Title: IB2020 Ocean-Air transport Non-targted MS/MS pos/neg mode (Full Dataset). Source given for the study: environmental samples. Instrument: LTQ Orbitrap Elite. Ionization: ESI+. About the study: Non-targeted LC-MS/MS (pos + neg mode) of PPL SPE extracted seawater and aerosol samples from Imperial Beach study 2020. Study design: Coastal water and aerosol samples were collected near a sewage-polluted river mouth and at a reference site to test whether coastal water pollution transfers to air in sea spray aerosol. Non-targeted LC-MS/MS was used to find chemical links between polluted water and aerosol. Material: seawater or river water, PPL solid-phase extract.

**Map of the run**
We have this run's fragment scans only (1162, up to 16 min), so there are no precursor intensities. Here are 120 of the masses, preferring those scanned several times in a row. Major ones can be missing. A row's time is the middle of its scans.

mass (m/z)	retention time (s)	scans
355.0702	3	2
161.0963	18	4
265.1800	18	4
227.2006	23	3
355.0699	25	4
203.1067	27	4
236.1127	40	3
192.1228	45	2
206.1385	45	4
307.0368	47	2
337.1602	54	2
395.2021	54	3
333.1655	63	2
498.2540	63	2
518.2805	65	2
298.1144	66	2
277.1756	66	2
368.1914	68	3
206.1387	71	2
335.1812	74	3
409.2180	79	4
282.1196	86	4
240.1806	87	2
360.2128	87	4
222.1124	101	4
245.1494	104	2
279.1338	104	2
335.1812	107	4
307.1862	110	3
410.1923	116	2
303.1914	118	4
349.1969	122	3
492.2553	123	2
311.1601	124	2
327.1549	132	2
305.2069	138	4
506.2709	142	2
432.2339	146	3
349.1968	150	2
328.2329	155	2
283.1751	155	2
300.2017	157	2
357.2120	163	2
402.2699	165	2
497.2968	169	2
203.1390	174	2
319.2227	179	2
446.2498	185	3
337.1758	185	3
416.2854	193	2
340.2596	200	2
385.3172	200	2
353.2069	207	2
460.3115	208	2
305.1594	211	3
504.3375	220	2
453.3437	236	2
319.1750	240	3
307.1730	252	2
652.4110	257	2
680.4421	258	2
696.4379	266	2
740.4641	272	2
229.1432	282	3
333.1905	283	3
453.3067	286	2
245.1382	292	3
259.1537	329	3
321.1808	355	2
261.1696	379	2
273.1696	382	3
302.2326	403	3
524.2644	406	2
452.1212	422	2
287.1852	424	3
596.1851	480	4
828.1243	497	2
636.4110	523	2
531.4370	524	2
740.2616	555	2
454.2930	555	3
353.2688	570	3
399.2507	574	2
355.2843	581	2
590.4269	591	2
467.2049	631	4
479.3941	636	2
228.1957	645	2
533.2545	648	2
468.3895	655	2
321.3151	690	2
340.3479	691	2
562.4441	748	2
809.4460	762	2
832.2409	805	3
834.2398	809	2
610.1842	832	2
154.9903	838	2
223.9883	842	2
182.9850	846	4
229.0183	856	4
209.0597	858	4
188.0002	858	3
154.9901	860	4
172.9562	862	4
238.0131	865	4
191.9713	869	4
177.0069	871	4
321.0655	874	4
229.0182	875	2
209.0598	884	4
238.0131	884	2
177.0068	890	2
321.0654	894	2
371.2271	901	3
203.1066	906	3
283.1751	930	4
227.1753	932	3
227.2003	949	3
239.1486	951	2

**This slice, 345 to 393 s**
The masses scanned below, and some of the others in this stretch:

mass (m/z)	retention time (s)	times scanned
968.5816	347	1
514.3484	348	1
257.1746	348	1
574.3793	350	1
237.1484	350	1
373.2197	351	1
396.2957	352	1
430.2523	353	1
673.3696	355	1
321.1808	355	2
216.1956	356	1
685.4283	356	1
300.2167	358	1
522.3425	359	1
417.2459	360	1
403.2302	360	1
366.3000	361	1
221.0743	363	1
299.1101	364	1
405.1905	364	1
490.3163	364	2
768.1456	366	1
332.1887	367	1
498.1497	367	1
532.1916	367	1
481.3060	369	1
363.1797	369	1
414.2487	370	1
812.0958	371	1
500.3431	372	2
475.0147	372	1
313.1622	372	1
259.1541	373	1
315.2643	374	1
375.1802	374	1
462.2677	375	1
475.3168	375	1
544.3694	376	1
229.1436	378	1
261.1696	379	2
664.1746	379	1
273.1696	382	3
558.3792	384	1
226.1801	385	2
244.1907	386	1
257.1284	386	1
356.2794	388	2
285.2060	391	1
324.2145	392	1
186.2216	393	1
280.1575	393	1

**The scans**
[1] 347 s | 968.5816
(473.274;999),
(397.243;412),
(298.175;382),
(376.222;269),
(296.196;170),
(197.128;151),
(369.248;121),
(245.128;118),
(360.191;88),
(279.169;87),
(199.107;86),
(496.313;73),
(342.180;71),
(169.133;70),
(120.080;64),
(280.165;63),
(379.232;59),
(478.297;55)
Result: Tentatively CC(C)CC(NC(=O)C(Cc1ccccc1)NC(=O)C1CCCN1C(=O)C1CCCN1C(=O)C(NC(=O)C(NC(=O)C(NC(=O)C1CCCN1C(=O)C(N)C(C)O)C(C)C)C(C)C)C(C)C)C(=O)O or a related isomer (C49H77N9O11, [M+H]+).
Ranked candidates for C49H77N9O11 [M+H]+: CC(C)CC(NC(=O)C(Cc1ccccc1)NC(=O)C1CCCN1C(=O)C1CCCN1C(=O)C(NC(=O)C(NC(=O)C(NC(=O)C1CCCN1C(=O)C(N)C(C)O)C(C)C)C(C)C)C(C)C)C(=O)O (29%); something else (71%)

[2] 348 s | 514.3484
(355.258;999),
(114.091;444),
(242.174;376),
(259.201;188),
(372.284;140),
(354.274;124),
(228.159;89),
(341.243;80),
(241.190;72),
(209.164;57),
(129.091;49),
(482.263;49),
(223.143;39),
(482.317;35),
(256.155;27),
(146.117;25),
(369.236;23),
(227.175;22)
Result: [M+H]+ of C26H47N3O7, probably COC(=O)CCCCCNC(=O)CCCCCNC(=O)CCCCCNC(=O)CCCCC(=O)OC.
Ranked candidates for C26H47N3O7 [M+H]+: COC(=O)CCCCCNC(=O)CCCCCNC(=O)CCCCCNC(=O)CCCCC(=O)OC (74%); something else (26%)

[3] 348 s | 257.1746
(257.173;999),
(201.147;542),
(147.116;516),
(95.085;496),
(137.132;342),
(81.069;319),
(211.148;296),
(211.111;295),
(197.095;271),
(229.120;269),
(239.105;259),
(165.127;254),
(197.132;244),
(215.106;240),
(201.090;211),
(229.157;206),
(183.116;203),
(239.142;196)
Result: Fragments: 201.147 C11H21O3+, 147.116 C11H15+. Ion formula probably C14H25O4+.

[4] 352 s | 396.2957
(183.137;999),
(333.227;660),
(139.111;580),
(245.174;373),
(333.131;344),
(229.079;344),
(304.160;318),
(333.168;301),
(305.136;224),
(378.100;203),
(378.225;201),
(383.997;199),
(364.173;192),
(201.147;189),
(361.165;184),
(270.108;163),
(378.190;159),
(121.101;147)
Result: Ion formula probably C19H42NO7+. This scan alone may not settle the call.

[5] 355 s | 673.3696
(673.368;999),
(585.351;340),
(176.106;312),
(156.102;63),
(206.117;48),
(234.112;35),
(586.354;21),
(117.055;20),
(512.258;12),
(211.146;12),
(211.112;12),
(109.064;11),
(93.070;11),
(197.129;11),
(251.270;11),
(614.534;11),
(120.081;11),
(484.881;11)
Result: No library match. Formula: undetermined. Fragments with one fitting formula: 156.102 C8H14NO2+, 117.055 C5H9O3+.

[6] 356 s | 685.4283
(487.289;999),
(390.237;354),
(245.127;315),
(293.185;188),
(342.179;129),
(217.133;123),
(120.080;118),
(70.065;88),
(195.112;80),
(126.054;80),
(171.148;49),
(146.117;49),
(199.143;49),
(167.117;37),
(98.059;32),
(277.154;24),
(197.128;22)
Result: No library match. Formula candidates: C35H61N2O11+ 0.13. Fragments with one fitting formula: 126.054 C6H8NO2+, 120.080 C8H10N+, 70.065 C4H8N+.

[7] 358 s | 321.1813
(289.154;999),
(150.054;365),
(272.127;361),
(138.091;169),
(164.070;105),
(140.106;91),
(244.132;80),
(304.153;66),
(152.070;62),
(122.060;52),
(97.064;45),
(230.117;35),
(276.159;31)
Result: Peaks explained: 289.154 C16H21N2O3+, 150.054 C8H8NO2+. Ion formula C17H25N2O4+; adduct and structure open.

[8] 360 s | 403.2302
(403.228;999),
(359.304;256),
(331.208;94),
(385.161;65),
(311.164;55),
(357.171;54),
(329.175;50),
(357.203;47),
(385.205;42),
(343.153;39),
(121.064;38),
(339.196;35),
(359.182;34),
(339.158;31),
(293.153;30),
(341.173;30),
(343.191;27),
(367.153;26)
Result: Ion formula C18H36NaO8+; adduct and structure open. This scan alone may not settle the call.

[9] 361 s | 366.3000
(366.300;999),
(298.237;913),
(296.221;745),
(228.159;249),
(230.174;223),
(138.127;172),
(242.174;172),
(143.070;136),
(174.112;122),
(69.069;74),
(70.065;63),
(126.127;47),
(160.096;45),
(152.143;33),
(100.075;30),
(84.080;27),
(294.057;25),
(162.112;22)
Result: Ion formula C22H40NO3+; adduct and structure open.

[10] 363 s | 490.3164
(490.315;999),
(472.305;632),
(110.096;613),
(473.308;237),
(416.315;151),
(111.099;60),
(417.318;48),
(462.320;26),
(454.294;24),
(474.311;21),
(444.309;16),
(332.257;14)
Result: Ion formula probably C28H44NO6+.
Ranked candidates for C28H43NO6 [M+H]+: Borrelidin, CC1CC(C)CC(C)C(O)C(C#N)=CC=CCC(C2CCCC2C(=O)O)OC(=O)CC(O)C(C)C1 (18%); something else (82%)

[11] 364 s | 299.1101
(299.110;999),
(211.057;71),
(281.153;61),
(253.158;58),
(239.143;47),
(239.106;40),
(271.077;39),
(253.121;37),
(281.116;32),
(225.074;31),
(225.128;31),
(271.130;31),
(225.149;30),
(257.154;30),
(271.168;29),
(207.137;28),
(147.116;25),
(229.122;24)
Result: Probably not a sample metabolite as such: calcium adduct ion, CaC12H23N2O2S+.

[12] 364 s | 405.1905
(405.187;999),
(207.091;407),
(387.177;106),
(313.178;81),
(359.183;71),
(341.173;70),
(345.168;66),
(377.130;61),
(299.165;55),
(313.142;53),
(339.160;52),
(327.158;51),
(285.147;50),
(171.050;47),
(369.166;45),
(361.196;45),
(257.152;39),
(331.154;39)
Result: Ion formula C22H29O7+; adduct and structure open. This scan alone may not settle the call.

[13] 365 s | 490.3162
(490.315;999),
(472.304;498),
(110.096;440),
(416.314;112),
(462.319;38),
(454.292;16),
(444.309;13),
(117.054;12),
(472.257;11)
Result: Peaks explained: 472.304 C28H42NO5+, 462.319 C27H44NO5+, 416.314 C26H42NO3+, 110.096 C7H12N+. Ion formula C28H44NO6+; adduct and structure open.

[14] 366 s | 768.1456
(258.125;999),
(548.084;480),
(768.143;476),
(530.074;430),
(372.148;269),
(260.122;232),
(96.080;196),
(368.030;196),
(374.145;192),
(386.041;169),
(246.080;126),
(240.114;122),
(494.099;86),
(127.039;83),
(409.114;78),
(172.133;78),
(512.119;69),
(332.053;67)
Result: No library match. Formula: undetermined. Fragments with one fitting formula: 172.133 C9H18NO2+, 127.039 C6H7O3+, 96.080 C6H10N+.

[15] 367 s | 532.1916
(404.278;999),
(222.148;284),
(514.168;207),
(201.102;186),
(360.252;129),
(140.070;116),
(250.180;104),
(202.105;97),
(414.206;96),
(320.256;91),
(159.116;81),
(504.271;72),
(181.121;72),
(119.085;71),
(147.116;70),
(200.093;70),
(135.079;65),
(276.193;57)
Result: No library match. Formula: undetermined. Fragments with one fitting formula: 159.116 C12H15+, 147.116 C11H15+, 140.070 C7H10NO2+, 119.085 C9H11+.

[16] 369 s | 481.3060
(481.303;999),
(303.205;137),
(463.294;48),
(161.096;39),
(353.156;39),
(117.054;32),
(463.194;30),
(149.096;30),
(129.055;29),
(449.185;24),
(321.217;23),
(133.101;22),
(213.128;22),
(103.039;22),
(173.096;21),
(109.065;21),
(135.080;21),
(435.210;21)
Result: Ion formula probably C29H41N2O4+. This scan alone may not settle the call.

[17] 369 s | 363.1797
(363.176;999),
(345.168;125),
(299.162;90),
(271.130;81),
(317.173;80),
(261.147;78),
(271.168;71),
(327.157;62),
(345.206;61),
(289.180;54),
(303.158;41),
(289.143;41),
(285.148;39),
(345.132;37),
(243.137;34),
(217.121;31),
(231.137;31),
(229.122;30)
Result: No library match. Formula: undetermined. Precursor loses H2O to 345.168, 2 H2O to 327.157, CH2O2 to 317.173, CH2O2 + H2O to 299.162.

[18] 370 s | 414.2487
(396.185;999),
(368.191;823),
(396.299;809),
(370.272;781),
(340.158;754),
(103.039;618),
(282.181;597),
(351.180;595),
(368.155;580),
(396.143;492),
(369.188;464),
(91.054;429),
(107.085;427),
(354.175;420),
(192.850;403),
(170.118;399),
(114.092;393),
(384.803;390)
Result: Ion formula probably C21H36NO7+. This scan alone may not settle the call.

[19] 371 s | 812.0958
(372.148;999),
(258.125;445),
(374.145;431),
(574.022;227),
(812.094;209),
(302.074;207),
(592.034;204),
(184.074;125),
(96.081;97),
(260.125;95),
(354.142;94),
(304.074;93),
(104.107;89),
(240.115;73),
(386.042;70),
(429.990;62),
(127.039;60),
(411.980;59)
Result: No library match. Formula: undetermined. Fragments with one fitting formula: 104.107 C5H14NO+, 96.081 C6H10N+.

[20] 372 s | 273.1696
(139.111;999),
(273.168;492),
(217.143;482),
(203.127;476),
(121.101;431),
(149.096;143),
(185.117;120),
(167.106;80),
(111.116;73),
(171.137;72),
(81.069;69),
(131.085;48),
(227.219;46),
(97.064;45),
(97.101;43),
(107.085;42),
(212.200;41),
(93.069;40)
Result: Ion C14H25O5+, likely [M+H]+ of C14H24O5; structure open.

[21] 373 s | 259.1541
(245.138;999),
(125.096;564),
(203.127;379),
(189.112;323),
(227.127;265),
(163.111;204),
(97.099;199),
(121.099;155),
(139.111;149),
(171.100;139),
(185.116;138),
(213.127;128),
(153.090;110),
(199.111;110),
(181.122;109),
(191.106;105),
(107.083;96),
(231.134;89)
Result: Fragments: 245.138 C12H21O5+, 125.096 C8H13O+. Ion formula C13H23O5+; adduct and structure open.

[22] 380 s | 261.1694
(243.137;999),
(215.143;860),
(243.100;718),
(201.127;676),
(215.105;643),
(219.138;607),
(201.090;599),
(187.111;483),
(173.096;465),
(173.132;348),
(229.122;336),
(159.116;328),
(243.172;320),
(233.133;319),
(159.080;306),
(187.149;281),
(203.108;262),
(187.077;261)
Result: Ion formula probably C13H25O5+. The call may need more than this one scan.

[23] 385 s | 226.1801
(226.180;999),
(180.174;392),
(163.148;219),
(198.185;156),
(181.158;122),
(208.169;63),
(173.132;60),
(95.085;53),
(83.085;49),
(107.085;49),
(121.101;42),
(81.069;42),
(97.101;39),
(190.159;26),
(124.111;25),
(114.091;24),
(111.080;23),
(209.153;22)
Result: Ion formula C13H24NO2+; adduct and structure open.

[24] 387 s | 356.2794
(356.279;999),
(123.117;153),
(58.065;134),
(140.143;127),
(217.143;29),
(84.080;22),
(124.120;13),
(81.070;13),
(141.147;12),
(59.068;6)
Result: Ion formula C20H38NO4+; adduct and structure open.

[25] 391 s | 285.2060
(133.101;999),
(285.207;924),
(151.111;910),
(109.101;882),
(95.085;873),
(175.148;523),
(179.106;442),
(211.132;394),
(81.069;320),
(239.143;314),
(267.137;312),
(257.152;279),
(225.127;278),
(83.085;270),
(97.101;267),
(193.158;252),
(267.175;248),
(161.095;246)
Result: Assigned product ions: 211.132 C12H19O3+, 175.148 C13H19+, 151.111 C10H15O+, 133.101 C10H13+, 109.101 C8H13+, 95.085 C7H11+. Ion formula C16H29O4+; adduct and structure open.

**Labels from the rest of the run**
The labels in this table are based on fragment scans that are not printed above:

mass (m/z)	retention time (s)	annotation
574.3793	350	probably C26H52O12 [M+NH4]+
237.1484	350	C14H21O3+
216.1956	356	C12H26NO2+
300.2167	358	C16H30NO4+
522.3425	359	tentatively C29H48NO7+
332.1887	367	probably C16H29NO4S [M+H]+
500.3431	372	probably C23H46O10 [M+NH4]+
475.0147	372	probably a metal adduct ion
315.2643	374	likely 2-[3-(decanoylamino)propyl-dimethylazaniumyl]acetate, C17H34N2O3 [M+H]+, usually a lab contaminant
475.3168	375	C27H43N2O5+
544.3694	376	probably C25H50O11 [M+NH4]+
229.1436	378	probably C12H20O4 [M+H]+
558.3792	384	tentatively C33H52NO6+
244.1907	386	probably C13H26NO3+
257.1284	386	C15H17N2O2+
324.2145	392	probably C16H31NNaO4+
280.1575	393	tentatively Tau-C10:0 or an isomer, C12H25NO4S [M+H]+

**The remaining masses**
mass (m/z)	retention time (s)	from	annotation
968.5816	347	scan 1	tentatively CC(C)CC(NC(=O)C(Cc1ccccc1)NC(=O)C1CCCN1C(=O)C1CCCN1C(=O)C(NC(=O)C(NC(=O)C(NC(=O)C1CCCN1C(=O)C(N)C(C)O)C(C)C)C(C)C)C(C)C)C(=O)O or an isomer, C49H77N9O11 [M+H]+
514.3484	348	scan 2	likely COC(=O)CCCCCNC(=O)CCCCCNC(=O)CCCCCNC(=O)CCCCC(=O)OC, C26H47N3O7 [M+H]+, usually a lab contaminant
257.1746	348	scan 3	tentatively C14H25O4+
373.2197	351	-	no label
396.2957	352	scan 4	tentatively C19H42NO7+
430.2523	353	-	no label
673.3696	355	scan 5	no label
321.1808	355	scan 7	C17H25N2O4+
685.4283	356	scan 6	no label
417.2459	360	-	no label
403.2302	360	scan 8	probably C18H36NaO8+
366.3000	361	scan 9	C22H40NO3+
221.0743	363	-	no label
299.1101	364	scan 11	probably a calcium adduct ion
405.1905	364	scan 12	probably C22H29O7+
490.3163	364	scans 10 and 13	tentatively C28H44NO6+
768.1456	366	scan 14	no label
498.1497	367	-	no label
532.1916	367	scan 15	no label
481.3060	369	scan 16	tentatively C29H41N2O4+
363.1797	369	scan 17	no label
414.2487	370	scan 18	tentatively C21H36NO7+
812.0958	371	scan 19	no label
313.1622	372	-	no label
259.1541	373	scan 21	C13H23O5+
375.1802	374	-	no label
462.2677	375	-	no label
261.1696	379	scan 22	tentatively C13H25O5+
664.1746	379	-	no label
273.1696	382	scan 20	probably C14H24O5 [M+H]+
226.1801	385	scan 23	C13H24NO2+
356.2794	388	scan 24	C20H38NO4+
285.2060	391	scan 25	C16H29O4+
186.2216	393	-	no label